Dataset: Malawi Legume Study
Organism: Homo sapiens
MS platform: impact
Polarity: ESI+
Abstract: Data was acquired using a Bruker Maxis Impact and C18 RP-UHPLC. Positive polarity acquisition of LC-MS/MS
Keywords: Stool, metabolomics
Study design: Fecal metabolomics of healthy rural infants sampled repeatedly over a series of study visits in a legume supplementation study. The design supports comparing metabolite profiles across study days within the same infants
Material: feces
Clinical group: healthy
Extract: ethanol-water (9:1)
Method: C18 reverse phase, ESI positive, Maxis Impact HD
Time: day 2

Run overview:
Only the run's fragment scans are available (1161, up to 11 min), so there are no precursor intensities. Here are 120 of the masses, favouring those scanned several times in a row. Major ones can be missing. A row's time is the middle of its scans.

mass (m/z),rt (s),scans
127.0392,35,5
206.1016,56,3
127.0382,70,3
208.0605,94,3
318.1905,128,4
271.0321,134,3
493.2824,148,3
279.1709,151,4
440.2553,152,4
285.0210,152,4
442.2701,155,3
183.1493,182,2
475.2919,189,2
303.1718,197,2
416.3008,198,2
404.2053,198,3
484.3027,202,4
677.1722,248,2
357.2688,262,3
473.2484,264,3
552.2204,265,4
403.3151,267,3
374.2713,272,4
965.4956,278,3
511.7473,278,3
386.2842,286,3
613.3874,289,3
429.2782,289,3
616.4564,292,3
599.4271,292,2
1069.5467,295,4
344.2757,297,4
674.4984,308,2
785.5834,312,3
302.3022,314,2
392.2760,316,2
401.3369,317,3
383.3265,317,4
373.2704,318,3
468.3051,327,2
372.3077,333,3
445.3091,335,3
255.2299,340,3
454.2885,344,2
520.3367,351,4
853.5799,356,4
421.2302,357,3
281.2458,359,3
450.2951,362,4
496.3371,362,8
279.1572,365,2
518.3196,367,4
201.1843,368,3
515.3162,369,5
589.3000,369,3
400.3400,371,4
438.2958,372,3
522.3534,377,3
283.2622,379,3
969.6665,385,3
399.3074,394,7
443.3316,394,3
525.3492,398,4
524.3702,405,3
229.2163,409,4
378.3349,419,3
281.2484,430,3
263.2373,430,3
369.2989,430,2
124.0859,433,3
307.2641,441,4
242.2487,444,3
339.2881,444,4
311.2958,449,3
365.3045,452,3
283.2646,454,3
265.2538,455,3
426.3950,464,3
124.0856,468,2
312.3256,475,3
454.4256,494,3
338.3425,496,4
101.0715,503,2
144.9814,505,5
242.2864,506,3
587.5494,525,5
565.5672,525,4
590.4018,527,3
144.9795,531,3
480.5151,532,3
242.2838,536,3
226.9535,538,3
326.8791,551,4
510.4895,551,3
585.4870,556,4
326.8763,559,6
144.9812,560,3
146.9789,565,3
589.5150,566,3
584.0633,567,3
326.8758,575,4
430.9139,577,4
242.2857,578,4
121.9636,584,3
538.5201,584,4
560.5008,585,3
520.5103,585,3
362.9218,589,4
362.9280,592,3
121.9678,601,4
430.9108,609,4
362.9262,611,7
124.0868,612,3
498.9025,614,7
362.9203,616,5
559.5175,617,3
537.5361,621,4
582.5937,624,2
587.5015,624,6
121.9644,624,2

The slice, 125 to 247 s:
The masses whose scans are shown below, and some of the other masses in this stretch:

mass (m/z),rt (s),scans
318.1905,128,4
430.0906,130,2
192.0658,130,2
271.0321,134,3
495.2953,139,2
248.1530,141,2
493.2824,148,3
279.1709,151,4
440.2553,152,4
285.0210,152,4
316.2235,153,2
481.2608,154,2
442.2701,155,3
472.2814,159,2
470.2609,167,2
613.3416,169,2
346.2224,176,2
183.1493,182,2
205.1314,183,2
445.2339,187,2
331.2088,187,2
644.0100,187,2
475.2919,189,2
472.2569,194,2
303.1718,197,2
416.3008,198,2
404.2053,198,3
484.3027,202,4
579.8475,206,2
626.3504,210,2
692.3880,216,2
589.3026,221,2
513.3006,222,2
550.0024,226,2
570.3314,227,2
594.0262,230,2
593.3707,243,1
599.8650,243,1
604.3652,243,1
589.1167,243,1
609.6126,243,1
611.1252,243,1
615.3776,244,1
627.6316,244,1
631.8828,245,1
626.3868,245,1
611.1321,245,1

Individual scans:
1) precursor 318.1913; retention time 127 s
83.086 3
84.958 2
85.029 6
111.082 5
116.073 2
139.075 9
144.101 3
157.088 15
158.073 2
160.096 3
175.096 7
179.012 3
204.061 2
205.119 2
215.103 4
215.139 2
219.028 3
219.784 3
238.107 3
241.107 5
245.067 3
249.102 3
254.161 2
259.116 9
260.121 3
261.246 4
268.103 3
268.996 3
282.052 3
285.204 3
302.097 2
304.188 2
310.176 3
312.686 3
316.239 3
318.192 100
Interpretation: CAR 8:1;O2, C15H27NO6, [M+H]+; acylcarnitine by its class-specific fragments.
Peak assignments:
- 83.086 = C6H11+
- 85.029 = C4H5O2+
- 139.075 = C8H11O2+
- 144.101 = C7H14NO2+
- 160.096 = C7H14NO3+
- 175.096 = C8H15O4+
- 238.107 = C12H16NO4+
- 241.107 = C12H17O5+
- 254.161 = C10H24NO6+ loss of C5H4
- 259.116 = C12H19O6+ loss of C3H9N
- 318.192 = precursor

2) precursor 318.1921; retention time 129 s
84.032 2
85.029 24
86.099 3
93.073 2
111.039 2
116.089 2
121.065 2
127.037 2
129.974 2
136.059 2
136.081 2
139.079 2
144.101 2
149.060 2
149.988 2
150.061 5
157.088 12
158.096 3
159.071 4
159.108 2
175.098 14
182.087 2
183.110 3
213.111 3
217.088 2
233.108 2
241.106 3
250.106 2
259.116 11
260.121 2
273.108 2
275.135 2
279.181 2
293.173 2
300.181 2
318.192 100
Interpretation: Fragments are those of a acylcarnitine. Mass fits CAR 8:1;O2, C15H27NO6, as [M+H]+. The places of the oxygens and of any double bond are not determined.
Peak assignments:
- 85.029 = C4H5O2+
- 121.065 = C8H9O+
- 136.059 = C4H10NO4+
- 144.101 = C7H14NO2+
- 149.060 = C9H9O2+
- 158.096 = C11H12N+
- 213.111 = C11H17O4+
- 241.106 = C12H17O5+
- 259.116 = C12H19O6+ loss of C3H9N
- 279.181 = C13H27O6+ loss of C2HN
- 300.181 = C15H26NO5+ loss of H2O
- 318.192 = precursor

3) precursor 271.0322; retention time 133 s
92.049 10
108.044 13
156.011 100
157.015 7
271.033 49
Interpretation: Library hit: sulfamethizole; C9H10N4O2S2; [M+H]+; Cc1nnc(NS(=O)(=O)c2ccc(N)cc2)s1.
Peak assignments:
- 92.049 = C6H6N+
- 108.044 = C6H6NO+
- 156.011 = C6H6NO2S+
- 271.033 = precursor

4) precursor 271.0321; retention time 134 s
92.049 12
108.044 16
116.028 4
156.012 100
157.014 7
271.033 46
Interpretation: C9H10N4O2S2, seen as [M+H]+. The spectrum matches sulfamethizole, Cc1nnc(NS(=O)(=O)c2ccc(N)cc2)s1 (MSI level 2).
Peak assignments:
- 92.049 = C6H6N+
- 108.044 = C6H6NO+
- 116.028 = C3H6N3S+
- 156.012 = C6H6NO2S+
- 271.033 = precursor

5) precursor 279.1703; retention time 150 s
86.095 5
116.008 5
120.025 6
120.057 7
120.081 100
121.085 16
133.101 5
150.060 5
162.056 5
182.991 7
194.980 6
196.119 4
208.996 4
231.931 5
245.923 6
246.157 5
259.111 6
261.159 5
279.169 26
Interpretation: Ion C15H23N2O3+, likely [M+H]+ of C15H22N2O3; structure open. Likely class: Carboxylic acids and derivatives.
Peak assignments:
- 120.081 = C8H10N+
- 133.101 = C10H13+
- 162.056 = C9H8NO2+
- 261.159 = C15H21N2O2+ loss of H2O
- 279.169 = precursor

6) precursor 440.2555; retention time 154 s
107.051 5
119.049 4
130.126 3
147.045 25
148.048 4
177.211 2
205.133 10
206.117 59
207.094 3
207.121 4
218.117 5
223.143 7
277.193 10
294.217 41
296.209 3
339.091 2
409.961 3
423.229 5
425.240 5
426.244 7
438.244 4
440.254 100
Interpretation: Ion C25H34N3O4+, likely [M+H]+ of C25H33N3O4; structure open. Likely class: Cinnamic acids and derivatives.
Ranked candidates for C25H33N3O4 [M+H]+:
- NCCCCN(CCCNC(=O)CCc1ccc(O)cc1)C(=O)C=Cc1ccc(O)cc1 (in silico) 0.13
- O=C(C=Cc1ccc(O)cc1)NCCCCNCCCNC(=O)CCc1ccc(O)cc1 (in silico) 0.09
- not listed 0.78
Peak assignments:
- 119.049 = C8H7O+
- 147.045 = C9H7O2+
- 205.133 = C12H17N2O+
- 206.117 = C12H16NO2+
- 218.117 = C13H16NO2+
- 223.143 = C12H19N2O2+
- 294.217 = C16H28N3O2+
- 423.229 = C25H31N2O4+ loss of NH3
- 440.254 = precursor

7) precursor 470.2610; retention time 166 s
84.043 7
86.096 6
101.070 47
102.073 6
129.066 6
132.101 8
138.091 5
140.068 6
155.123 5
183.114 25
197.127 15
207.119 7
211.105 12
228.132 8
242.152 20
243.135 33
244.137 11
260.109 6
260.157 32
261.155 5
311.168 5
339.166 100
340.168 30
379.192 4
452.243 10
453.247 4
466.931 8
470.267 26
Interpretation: Ion C21H36N5O7+, likely [M+H]+ of C21H35N5O7; structure open.
Ranked candidates for C21H35N5O7 [M+H]+:
- CCC(C)C(NC(=O)C(CCC(N)=O)NC(=O)C(NC(=O)C1CCC(=O)N1)C(C)C)C(=O)O (in silico) 0.07
- CC(C)CC(NC(=O)C(CCC(N)=O)NC(=O)C(NC(=O)C1CCC(=O)N1)C(C)C)C(=O)O (in silico) 0.06
- not listed 0.87
Peak assignments:
- 86.096 = C5H12N+
- 101.070 = C4H9N2O+
- 129.066 = C5H9N2O2+
- 132.101 = C6H14NO2+
- 138.091 = C8H12NO+
- 183.114 = C9H15N2O2+
- 243.135 = C11H19N2O4+
- 261.155 = C10H21N4O4+
- 339.166 = C15H23N4O5+

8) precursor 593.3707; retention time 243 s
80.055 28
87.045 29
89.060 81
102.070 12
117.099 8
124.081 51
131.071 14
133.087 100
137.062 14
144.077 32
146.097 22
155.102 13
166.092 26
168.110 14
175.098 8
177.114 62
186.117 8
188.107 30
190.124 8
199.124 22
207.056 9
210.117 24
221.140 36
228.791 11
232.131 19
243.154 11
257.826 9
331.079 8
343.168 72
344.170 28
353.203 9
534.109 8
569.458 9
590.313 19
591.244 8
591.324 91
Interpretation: Low-mass fragments fit 146.097 C10H12N+, 89.060 C4H9O2+.

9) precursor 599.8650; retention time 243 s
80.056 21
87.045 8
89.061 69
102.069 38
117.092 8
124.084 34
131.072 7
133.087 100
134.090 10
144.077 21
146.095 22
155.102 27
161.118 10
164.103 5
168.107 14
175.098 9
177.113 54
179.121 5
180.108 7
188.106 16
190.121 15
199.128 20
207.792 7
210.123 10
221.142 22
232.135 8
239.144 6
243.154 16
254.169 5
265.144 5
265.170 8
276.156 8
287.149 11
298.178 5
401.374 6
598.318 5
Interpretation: Low-mass fragments fit 89.061 C4H9O2+, 87.045 C4H7O2+.

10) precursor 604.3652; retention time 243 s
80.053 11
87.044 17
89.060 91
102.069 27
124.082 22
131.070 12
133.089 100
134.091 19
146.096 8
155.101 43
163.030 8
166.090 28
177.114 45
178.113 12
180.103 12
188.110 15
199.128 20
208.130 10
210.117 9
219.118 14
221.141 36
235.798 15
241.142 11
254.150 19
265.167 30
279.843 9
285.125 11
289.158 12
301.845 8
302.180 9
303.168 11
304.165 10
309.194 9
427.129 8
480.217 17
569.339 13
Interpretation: Best ion formula, uncertain: C30H54NO11+. This scan alone may not settle the call.
Peak assignments:
- 87.044 = C4H7O2+
- 89.060 = C4H9O2+
- 131.070 = C6H11O3+
- 146.096 = C10H12N+
- 180.103 = C10H14NO2+
- 219.118 = C17H15+
- 241.142 = C13H21O4+
- 289.158 = C21H21O+

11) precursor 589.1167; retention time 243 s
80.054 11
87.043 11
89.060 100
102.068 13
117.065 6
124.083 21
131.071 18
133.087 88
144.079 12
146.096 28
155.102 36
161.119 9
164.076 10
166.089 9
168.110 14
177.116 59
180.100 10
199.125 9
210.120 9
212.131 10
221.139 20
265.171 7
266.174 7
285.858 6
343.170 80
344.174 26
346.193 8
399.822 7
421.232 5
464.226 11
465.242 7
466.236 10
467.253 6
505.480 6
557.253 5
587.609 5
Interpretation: Low-mass fragments fit 117.065 C4H9N2O2+, 89.060 C4H9O2+.

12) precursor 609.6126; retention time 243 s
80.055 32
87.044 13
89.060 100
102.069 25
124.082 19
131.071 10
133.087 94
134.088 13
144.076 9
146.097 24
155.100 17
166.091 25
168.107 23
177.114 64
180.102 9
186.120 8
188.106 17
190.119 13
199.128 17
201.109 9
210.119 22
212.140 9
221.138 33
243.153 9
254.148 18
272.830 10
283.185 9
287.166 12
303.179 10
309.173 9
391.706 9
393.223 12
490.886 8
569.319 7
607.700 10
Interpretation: Low-mass fragments fit 146.097 C10H12N+, 144.076 C5H10N3O2+, 89.060 C4H9O2+, 87.044 C4H7O2+.

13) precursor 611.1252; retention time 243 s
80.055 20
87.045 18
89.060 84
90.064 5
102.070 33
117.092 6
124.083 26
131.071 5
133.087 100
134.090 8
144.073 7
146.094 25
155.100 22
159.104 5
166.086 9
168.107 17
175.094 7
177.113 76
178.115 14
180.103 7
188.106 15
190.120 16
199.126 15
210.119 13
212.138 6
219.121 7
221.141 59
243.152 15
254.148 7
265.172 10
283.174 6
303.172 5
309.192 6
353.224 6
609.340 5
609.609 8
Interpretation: Low-mass fragments fit 117.092 C6H13O2+, 89.060 C4H9O2+.

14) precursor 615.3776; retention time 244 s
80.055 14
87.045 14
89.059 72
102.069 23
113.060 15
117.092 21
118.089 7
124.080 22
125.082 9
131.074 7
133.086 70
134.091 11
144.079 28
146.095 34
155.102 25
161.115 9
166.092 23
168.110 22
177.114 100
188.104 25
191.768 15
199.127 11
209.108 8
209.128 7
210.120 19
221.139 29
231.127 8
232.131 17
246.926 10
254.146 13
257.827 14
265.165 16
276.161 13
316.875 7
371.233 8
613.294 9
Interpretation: Best ion formula, uncertain: C32H55O11+. This scan alone may not settle the call.
Peak assignments:
- 87.045 = C4H7O2+
- 89.059 = C4H9O2+
- 113.060 = C6H9O2+
- 117.092 = C6H13O2+
- 133.086 = C6H13O3+
- 221.139 = C10H21O5+
- 265.165 = C12H25O6+

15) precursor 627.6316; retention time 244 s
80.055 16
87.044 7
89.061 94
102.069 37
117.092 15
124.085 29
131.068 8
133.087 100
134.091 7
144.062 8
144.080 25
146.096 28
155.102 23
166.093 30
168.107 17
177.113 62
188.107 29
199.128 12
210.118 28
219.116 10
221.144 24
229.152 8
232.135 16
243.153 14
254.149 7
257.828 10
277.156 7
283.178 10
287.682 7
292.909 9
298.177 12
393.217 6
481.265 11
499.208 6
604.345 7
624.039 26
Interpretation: Low-mass fragments fit 117.092 C6H13O2+, 89.061 C4H9O2+, 87.044 C4H7O2+.

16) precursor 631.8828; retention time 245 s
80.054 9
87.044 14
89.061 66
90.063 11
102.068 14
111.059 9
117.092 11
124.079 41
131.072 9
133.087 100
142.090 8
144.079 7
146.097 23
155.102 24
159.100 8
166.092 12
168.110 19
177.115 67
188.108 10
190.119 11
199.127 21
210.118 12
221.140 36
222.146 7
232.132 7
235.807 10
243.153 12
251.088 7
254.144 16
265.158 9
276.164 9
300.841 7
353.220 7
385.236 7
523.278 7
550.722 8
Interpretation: Low-mass fragments fit 146.097 C10H12N+, 117.092 C6H13O2+, 87.044 C4H7O2+.

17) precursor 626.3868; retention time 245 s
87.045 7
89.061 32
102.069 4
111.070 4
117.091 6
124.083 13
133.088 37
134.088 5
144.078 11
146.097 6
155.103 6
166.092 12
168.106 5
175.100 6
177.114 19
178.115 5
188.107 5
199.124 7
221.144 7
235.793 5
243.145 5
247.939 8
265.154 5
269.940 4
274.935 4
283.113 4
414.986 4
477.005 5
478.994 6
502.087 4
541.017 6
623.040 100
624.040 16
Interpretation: Low-mass fragments fit 146.097 C10H12N+, 89.061 C4H9O2+, 87.045 C4H7O2+.

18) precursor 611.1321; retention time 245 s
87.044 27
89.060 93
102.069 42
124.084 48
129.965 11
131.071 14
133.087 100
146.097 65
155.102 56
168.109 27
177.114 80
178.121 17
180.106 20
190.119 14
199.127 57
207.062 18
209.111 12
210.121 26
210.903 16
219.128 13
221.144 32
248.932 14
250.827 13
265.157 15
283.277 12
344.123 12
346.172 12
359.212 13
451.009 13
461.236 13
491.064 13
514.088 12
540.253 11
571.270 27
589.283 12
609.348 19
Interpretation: Low-mass fragments fit 146.097 C10H12N+, 89.060 C4H9O2+, 87.044 C4H7O2+.

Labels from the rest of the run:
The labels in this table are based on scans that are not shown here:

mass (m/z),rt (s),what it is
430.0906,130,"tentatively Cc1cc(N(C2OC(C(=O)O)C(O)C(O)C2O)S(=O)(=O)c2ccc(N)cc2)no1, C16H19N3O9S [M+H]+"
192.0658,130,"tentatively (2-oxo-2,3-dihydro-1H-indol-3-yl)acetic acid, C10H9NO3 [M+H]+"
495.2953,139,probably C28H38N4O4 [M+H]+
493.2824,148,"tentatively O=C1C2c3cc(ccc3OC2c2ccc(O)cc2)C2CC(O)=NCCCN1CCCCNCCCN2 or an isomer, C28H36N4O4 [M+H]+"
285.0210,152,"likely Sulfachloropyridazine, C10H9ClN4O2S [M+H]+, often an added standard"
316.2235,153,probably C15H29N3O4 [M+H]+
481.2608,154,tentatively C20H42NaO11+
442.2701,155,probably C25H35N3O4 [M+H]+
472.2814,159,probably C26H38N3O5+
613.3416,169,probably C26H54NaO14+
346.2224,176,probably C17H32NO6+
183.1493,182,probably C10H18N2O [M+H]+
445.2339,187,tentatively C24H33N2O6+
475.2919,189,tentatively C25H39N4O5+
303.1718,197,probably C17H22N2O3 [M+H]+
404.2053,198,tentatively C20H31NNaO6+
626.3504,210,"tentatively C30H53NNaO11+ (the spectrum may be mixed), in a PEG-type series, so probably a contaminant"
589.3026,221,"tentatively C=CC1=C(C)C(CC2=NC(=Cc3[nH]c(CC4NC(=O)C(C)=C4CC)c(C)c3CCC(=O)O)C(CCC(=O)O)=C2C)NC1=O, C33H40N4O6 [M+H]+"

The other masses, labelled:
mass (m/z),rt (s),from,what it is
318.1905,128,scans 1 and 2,"CAR 8:1;O2, C15H27NO6 [M+H]+"
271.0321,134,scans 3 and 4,"putatively sulfamethizole, C9H10N4O2S2 [M+H]+, often an added standard"
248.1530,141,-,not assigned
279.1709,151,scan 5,probably C15H22N2O3 [M+H]+
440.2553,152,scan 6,probably C25H33N3O4 [M+H]+
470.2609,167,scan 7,probably C21H35N5O7 [M+H]+
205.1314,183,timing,probably [M+Na]+ of the molecule that gives 183.1493 (C10H18N2O)
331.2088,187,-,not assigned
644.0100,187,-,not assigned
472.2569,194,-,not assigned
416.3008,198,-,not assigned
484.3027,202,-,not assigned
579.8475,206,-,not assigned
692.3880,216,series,"probably an ethoxylated polymer, one of a series 44.026 Da apart in neutral mass"
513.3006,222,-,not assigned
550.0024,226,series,"probably an ethoxylated polymer, one of a series 44.026 Da apart in neutral mass"
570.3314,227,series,"probably an ethoxylated polymer, one of a series 44.026 Da apart in neutral mass"
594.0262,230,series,"probably an ethoxylated polymer, one of a series 44.026 Da apart in neutral mass"
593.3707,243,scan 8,not assigned
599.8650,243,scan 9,not assigned
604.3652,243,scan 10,tentatively C30H54NO11+
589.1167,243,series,"probably an ethoxylated polymer, one of a series 44.026 Da apart in neutral mass"
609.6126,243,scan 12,not assigned
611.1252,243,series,"probably an ethoxylated polymer, one of a series 44.026 Da apart in neutral mass"
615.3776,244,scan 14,tentatively C32H55O11+
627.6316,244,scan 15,not assigned
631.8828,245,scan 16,not assigned
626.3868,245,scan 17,not assigned
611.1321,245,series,"probably an ethoxylated polymer, one of a series 44.026 Da apart in neutral mass"

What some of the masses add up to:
- At 182 s, 2 masses probably come from one molecule, C10H18N2O: 183.1493 [M+H]+ and 205.1314 [M+Na]+.